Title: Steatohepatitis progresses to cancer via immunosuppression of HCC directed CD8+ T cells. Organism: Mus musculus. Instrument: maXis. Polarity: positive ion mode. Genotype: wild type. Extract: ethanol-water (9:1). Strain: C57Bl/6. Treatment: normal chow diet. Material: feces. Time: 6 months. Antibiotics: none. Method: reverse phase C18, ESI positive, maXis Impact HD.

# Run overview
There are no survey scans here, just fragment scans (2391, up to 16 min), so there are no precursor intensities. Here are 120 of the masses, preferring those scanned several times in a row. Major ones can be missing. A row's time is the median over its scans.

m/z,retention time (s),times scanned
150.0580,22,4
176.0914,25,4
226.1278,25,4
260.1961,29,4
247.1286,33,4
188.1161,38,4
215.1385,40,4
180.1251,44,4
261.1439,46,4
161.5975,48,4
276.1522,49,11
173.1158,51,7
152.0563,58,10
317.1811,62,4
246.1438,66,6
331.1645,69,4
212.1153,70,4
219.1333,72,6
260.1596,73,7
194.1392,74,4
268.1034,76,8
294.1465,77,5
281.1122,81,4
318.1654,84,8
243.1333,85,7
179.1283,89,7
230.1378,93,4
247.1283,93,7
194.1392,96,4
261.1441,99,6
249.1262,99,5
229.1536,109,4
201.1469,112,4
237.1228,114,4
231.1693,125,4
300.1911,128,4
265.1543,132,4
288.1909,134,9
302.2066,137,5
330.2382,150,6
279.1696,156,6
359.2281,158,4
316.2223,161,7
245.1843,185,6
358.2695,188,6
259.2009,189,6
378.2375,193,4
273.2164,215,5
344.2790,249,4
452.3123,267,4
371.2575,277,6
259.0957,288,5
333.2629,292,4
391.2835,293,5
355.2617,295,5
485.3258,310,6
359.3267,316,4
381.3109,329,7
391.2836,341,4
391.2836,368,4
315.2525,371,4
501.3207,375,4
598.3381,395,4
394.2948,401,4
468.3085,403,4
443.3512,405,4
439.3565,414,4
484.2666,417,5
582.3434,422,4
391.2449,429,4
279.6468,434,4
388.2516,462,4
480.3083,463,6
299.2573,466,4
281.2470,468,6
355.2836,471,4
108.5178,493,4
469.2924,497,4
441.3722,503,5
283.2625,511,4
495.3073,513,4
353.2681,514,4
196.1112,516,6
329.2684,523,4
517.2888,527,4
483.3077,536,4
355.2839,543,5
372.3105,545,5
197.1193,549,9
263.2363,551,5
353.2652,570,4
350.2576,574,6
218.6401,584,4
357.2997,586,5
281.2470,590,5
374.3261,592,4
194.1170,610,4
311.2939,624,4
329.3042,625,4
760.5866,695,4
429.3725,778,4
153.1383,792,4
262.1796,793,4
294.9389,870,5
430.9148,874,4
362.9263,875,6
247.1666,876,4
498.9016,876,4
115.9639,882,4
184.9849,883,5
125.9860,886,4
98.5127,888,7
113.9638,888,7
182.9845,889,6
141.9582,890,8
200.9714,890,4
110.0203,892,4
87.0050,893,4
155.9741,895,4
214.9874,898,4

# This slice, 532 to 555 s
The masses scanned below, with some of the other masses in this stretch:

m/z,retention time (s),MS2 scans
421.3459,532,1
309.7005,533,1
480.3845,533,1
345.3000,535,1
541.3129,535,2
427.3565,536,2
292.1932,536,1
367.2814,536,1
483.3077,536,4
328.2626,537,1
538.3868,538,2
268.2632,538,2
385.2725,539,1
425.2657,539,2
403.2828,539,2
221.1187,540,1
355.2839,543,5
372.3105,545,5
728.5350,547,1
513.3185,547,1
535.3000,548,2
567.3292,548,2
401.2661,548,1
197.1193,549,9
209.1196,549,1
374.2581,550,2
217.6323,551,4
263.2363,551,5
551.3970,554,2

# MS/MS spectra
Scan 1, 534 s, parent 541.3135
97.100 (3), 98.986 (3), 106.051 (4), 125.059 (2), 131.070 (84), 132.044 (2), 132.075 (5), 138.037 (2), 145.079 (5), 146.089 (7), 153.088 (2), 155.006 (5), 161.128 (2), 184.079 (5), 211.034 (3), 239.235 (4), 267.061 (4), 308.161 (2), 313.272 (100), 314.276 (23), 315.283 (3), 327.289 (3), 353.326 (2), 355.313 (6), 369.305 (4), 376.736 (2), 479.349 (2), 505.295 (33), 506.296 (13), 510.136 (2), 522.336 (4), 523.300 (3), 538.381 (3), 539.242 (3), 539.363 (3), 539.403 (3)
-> Best ion formula, uncertain: C25H50O10P+.
Assigned peaks: 505.295 C25H46O8P+ loss of 2 H2O; 313.272 C19H37O3+; 131.070 C6H11O3+

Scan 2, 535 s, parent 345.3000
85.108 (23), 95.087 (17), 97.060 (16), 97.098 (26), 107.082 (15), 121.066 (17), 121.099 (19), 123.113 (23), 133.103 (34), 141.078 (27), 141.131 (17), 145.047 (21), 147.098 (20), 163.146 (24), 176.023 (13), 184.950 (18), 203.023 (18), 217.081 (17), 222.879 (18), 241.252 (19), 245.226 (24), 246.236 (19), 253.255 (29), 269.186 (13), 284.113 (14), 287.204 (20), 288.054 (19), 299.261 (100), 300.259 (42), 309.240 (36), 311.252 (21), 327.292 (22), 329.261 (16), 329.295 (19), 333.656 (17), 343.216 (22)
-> Best ion formula, uncertain: C20H41O4+. Some main peaks are unassigned, so the spectrum may be mixed.

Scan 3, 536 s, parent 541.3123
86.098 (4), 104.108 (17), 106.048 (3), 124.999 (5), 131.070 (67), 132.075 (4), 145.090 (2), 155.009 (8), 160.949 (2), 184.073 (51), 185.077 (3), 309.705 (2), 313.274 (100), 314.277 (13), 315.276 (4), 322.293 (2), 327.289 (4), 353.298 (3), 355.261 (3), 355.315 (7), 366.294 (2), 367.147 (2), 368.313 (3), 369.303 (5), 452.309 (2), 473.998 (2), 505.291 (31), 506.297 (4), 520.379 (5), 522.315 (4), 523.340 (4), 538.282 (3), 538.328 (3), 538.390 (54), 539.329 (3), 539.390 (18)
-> Neutral losses: 2 H2O to 505.291. Low-mass fragments fit 131.070 C6H11O3+.

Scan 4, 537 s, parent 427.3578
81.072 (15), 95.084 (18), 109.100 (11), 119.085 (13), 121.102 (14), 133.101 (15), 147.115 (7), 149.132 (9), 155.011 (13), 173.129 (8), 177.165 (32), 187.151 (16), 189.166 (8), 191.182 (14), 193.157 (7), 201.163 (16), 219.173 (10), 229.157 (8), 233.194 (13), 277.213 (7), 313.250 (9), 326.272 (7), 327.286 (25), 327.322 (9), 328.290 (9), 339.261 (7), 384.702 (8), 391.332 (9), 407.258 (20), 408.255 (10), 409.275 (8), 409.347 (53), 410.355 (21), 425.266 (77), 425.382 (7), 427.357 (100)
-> Best ion formula, uncertain: C29H47O2+.

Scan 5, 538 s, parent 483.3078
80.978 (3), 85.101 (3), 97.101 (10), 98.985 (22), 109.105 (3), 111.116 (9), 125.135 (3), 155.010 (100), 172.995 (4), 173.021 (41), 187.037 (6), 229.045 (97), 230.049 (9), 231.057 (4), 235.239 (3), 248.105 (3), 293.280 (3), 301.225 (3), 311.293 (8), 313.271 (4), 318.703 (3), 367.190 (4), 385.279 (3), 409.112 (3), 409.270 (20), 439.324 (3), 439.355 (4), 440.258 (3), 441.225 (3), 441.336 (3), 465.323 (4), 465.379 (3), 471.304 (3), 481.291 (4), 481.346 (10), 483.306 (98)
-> Low-mass fragments fit 111.116 C8H15+, 97.101 C7H13+.

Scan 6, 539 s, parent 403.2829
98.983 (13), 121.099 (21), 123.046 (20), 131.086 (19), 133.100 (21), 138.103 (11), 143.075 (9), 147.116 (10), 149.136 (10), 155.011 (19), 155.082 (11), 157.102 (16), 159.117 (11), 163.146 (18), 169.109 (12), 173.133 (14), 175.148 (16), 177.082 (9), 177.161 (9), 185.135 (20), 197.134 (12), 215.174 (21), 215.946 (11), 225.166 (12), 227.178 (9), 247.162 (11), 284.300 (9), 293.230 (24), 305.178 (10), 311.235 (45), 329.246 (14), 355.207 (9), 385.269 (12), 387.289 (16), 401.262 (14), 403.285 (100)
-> Ion formula C25H39O4+; adduct and structure open.

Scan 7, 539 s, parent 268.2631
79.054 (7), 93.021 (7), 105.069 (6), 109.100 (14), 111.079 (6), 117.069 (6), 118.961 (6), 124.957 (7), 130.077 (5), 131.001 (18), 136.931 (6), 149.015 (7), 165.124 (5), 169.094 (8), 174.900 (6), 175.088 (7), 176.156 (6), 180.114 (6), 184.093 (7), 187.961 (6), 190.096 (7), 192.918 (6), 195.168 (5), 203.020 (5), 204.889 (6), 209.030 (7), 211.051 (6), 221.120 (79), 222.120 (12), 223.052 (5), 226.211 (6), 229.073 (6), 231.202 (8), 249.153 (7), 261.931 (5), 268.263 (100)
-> Best ion formula, uncertain: C17H34NO+. This scan alone may not settle the call.

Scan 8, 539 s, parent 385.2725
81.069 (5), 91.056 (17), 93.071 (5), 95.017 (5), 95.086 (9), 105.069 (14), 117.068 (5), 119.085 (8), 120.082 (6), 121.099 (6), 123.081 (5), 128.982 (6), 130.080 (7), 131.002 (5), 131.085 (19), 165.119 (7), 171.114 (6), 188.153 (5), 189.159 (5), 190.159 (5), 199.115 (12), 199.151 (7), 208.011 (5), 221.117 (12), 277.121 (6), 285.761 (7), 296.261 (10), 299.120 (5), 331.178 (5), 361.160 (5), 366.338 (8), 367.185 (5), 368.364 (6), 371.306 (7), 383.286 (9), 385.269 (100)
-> Low-mass fragments fit 131.085 C10H11+, 123.081 C8H11O+, 119.085 C9H11+, 105.069 C8H9+, 95.086 C7H11+, 81.069 C6H9+.

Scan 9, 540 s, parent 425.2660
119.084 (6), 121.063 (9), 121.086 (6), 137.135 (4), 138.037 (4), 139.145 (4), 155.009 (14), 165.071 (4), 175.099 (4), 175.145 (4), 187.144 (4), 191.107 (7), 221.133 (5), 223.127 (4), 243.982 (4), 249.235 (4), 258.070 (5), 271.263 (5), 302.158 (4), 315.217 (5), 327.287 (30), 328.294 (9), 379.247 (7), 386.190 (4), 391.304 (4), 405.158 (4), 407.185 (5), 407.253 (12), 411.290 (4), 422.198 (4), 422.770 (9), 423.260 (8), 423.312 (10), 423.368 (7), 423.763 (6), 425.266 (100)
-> Best ion formula, uncertain: C25H38NaO4+. This ion alone may not settle the call.

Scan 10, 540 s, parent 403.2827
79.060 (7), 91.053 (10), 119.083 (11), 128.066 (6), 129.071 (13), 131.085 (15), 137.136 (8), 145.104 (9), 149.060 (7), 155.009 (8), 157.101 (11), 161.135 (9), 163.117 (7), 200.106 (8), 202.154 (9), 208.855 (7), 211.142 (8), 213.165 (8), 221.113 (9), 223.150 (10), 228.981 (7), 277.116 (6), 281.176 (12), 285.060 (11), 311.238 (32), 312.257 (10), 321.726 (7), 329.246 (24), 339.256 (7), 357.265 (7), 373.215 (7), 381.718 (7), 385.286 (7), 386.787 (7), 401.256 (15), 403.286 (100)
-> Best ion formula, uncertain: C25H39O4+.

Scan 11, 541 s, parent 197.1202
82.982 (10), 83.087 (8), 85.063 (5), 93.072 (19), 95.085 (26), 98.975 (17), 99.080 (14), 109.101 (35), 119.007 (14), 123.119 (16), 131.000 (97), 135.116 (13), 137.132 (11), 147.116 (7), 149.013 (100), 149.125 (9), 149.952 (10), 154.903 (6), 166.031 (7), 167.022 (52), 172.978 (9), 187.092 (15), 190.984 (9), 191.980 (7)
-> Neutral losses: C2H2O3 to 123.119.

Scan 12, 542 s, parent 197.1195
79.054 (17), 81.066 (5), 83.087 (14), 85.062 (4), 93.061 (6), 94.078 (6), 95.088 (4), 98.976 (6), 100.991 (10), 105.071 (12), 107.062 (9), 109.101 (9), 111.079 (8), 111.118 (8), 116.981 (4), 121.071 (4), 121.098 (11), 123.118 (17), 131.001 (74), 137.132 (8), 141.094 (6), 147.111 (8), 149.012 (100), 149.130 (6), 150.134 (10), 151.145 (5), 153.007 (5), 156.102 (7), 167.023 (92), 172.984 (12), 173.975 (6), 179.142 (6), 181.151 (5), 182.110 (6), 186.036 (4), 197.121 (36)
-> Neutral losses: C2H2O3 to 123.118. Low-mass fragments fit 111.118 C8H15+, 105.071 C8H9+.

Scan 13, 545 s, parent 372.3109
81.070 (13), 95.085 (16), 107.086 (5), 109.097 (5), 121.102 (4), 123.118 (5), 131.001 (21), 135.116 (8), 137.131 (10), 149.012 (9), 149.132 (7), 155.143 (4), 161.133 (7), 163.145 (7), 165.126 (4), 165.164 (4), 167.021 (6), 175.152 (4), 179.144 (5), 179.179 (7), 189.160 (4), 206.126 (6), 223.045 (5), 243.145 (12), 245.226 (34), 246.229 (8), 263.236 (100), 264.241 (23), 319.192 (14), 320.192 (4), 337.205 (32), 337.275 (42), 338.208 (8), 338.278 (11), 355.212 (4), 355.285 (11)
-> Ion C21H42NO4+, likely [M+NH4]+ of C21H38O4; structure open. (p = 0.97).
Assigned peaks: 355.285 C21H39O4+ loss of NH3; 337.275 C21H37O3+ loss of H2O + NH3; 263.236 C18H31O+; 245.226 C18H29+; 179.179 C13H23+; 179.144 C12H19O+; 165.164 C12H21+; 161.133 C12H17+; 149.132 C11H17+; 135.116 C10H15+; 107.086 C8H11+; 95.085 C7H11+; 81.070 C6H9+

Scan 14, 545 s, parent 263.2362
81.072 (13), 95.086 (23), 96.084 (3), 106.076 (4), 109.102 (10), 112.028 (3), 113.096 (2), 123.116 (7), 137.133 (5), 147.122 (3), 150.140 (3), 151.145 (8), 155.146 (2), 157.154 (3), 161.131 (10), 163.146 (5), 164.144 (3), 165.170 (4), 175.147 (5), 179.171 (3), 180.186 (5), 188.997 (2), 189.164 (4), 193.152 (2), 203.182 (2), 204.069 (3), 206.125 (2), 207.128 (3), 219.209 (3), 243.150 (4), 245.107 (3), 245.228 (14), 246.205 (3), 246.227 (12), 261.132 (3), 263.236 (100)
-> Ion formula C18H31O+; adduct and structure open. Possibly formed in the source.

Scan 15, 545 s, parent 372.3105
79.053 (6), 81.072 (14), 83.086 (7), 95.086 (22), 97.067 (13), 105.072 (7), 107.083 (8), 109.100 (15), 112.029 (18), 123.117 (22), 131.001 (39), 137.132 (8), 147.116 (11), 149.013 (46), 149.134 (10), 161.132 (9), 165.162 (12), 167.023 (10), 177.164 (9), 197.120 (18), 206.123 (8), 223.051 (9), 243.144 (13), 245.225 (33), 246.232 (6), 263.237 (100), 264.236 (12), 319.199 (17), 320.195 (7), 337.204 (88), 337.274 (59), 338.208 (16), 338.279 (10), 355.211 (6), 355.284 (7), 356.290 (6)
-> Best ion formula, uncertain: C21H42NO4+. This scan alone may not settle the call.

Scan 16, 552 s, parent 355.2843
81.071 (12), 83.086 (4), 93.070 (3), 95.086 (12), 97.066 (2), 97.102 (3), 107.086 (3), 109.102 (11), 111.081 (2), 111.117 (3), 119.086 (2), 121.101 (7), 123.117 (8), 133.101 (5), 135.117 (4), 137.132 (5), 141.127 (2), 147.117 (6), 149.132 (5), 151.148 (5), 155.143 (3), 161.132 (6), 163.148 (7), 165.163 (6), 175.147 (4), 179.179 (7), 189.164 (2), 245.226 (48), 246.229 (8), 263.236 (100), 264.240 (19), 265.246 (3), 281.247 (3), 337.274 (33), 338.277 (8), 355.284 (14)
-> Appears at about the same time as scan 13, and together they fit one molecule, C21H38O4, as [M+NH4]+ there and [M+H]+ here. [M+H]+ of MG 18:2, C21H38O4; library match, given at the level the spectrum supports. Double-bond position and branching are not determined. Compound class: monoacylglycerol.
Assigned peaks: 355.284 C21H39O4+ precursor; 337.274 C21H37O3+ loss of H2O; 281.247 C18H33O2+ loss of C3H6O2; 263.236 C18H31O+ loss of C3H8O3; 245.226 C18H29+; 189.164 C14H21+; 179.179 C13H23+; 175.147 C13H19+; 165.163 C12H21+; 163.148 C12H19+; 161.132 C12H17+; 155.143 C10H19O+; 151.148 C11H19+; 149.132 C11H17+; 147.117 C11H15+; 141.127 C9H17O+; 137.132 C10H17+; 135.117 C10H15+; 133.101 C10H13+; 123.117 C9H15+; 121.101 C9H13+; 119.086 C9H11+; 111.117 C8H15+; 111.081 C7H11O+; 109.102 C8H13+; 107.086 C8H11+; 95.086 C7H11+; 93.070 C7H9+; 83.086 C6H11+

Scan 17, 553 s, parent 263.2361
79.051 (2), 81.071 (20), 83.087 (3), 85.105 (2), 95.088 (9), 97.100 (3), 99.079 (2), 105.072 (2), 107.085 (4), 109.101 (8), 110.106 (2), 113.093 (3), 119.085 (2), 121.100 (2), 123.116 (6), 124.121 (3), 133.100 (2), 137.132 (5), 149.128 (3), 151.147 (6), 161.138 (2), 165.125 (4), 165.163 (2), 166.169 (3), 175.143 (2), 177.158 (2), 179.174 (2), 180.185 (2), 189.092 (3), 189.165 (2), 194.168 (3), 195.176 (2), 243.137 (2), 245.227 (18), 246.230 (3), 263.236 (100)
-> Ion formula C18H31O+; adduct and structure open. (p = 1.00). Class: Fatty Acyls. Possibly formed in the source.
Assigned peaks: 263.236 C18H31O+ precursor; 245.227 C18H29+ loss of H2O; 165.163 C12H21+ loss of C6H10O; 137.132 C10H17+; 133.100 C10H13+; 123.116 C9H15+; 121.100 C9H13+; 119.085 C9H11+; 109.101 C8H13+; 107.085 C8H11+; 97.100 C7H13+; 81.071 C6H9+

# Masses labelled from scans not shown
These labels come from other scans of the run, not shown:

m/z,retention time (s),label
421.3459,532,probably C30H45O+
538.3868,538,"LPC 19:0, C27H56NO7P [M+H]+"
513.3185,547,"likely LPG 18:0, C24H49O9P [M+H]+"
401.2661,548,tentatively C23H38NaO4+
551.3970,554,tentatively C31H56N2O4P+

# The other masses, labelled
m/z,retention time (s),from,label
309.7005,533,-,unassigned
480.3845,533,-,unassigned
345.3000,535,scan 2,tentatively C20H41O4+ (the spectrum may be mixed)
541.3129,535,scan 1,tentatively C25H50O10P+
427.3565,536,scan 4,tentatively C29H47O2+
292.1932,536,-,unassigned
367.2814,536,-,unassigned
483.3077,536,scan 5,unassigned
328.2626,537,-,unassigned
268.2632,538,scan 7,tentatively C17H34NO+
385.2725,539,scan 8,unassigned
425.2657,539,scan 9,tentatively C25H38NaO4+
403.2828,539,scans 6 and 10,probably C25H39O4+
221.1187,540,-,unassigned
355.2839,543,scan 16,"putatively MG 18:2, C21H38O4 [M+H]+"
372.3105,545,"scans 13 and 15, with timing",probably [M+NH4]+ of the molecule that gives 355.2839 (putatively MG 18:2)
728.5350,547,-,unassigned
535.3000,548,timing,probably [M+Na]+ of the molecule that gives 513.3185 (likely LPG 18:0)
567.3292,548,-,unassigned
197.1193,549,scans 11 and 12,unassigned
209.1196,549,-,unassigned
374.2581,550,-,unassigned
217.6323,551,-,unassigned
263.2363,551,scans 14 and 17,probably C18H31O+

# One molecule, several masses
- At 543 s, 2 masses probably come from one molecule, putatively MG 18:2 (C21H38O4): 355.2839 [M+H]+ and 372.3105 [M+NH4]+.
- At 547 s, 2 masses probably come from one molecule, likely LPG 18:0 (C24H49O9P): 513.3185 [M+H]+ and 535.3000 [M+Na]+.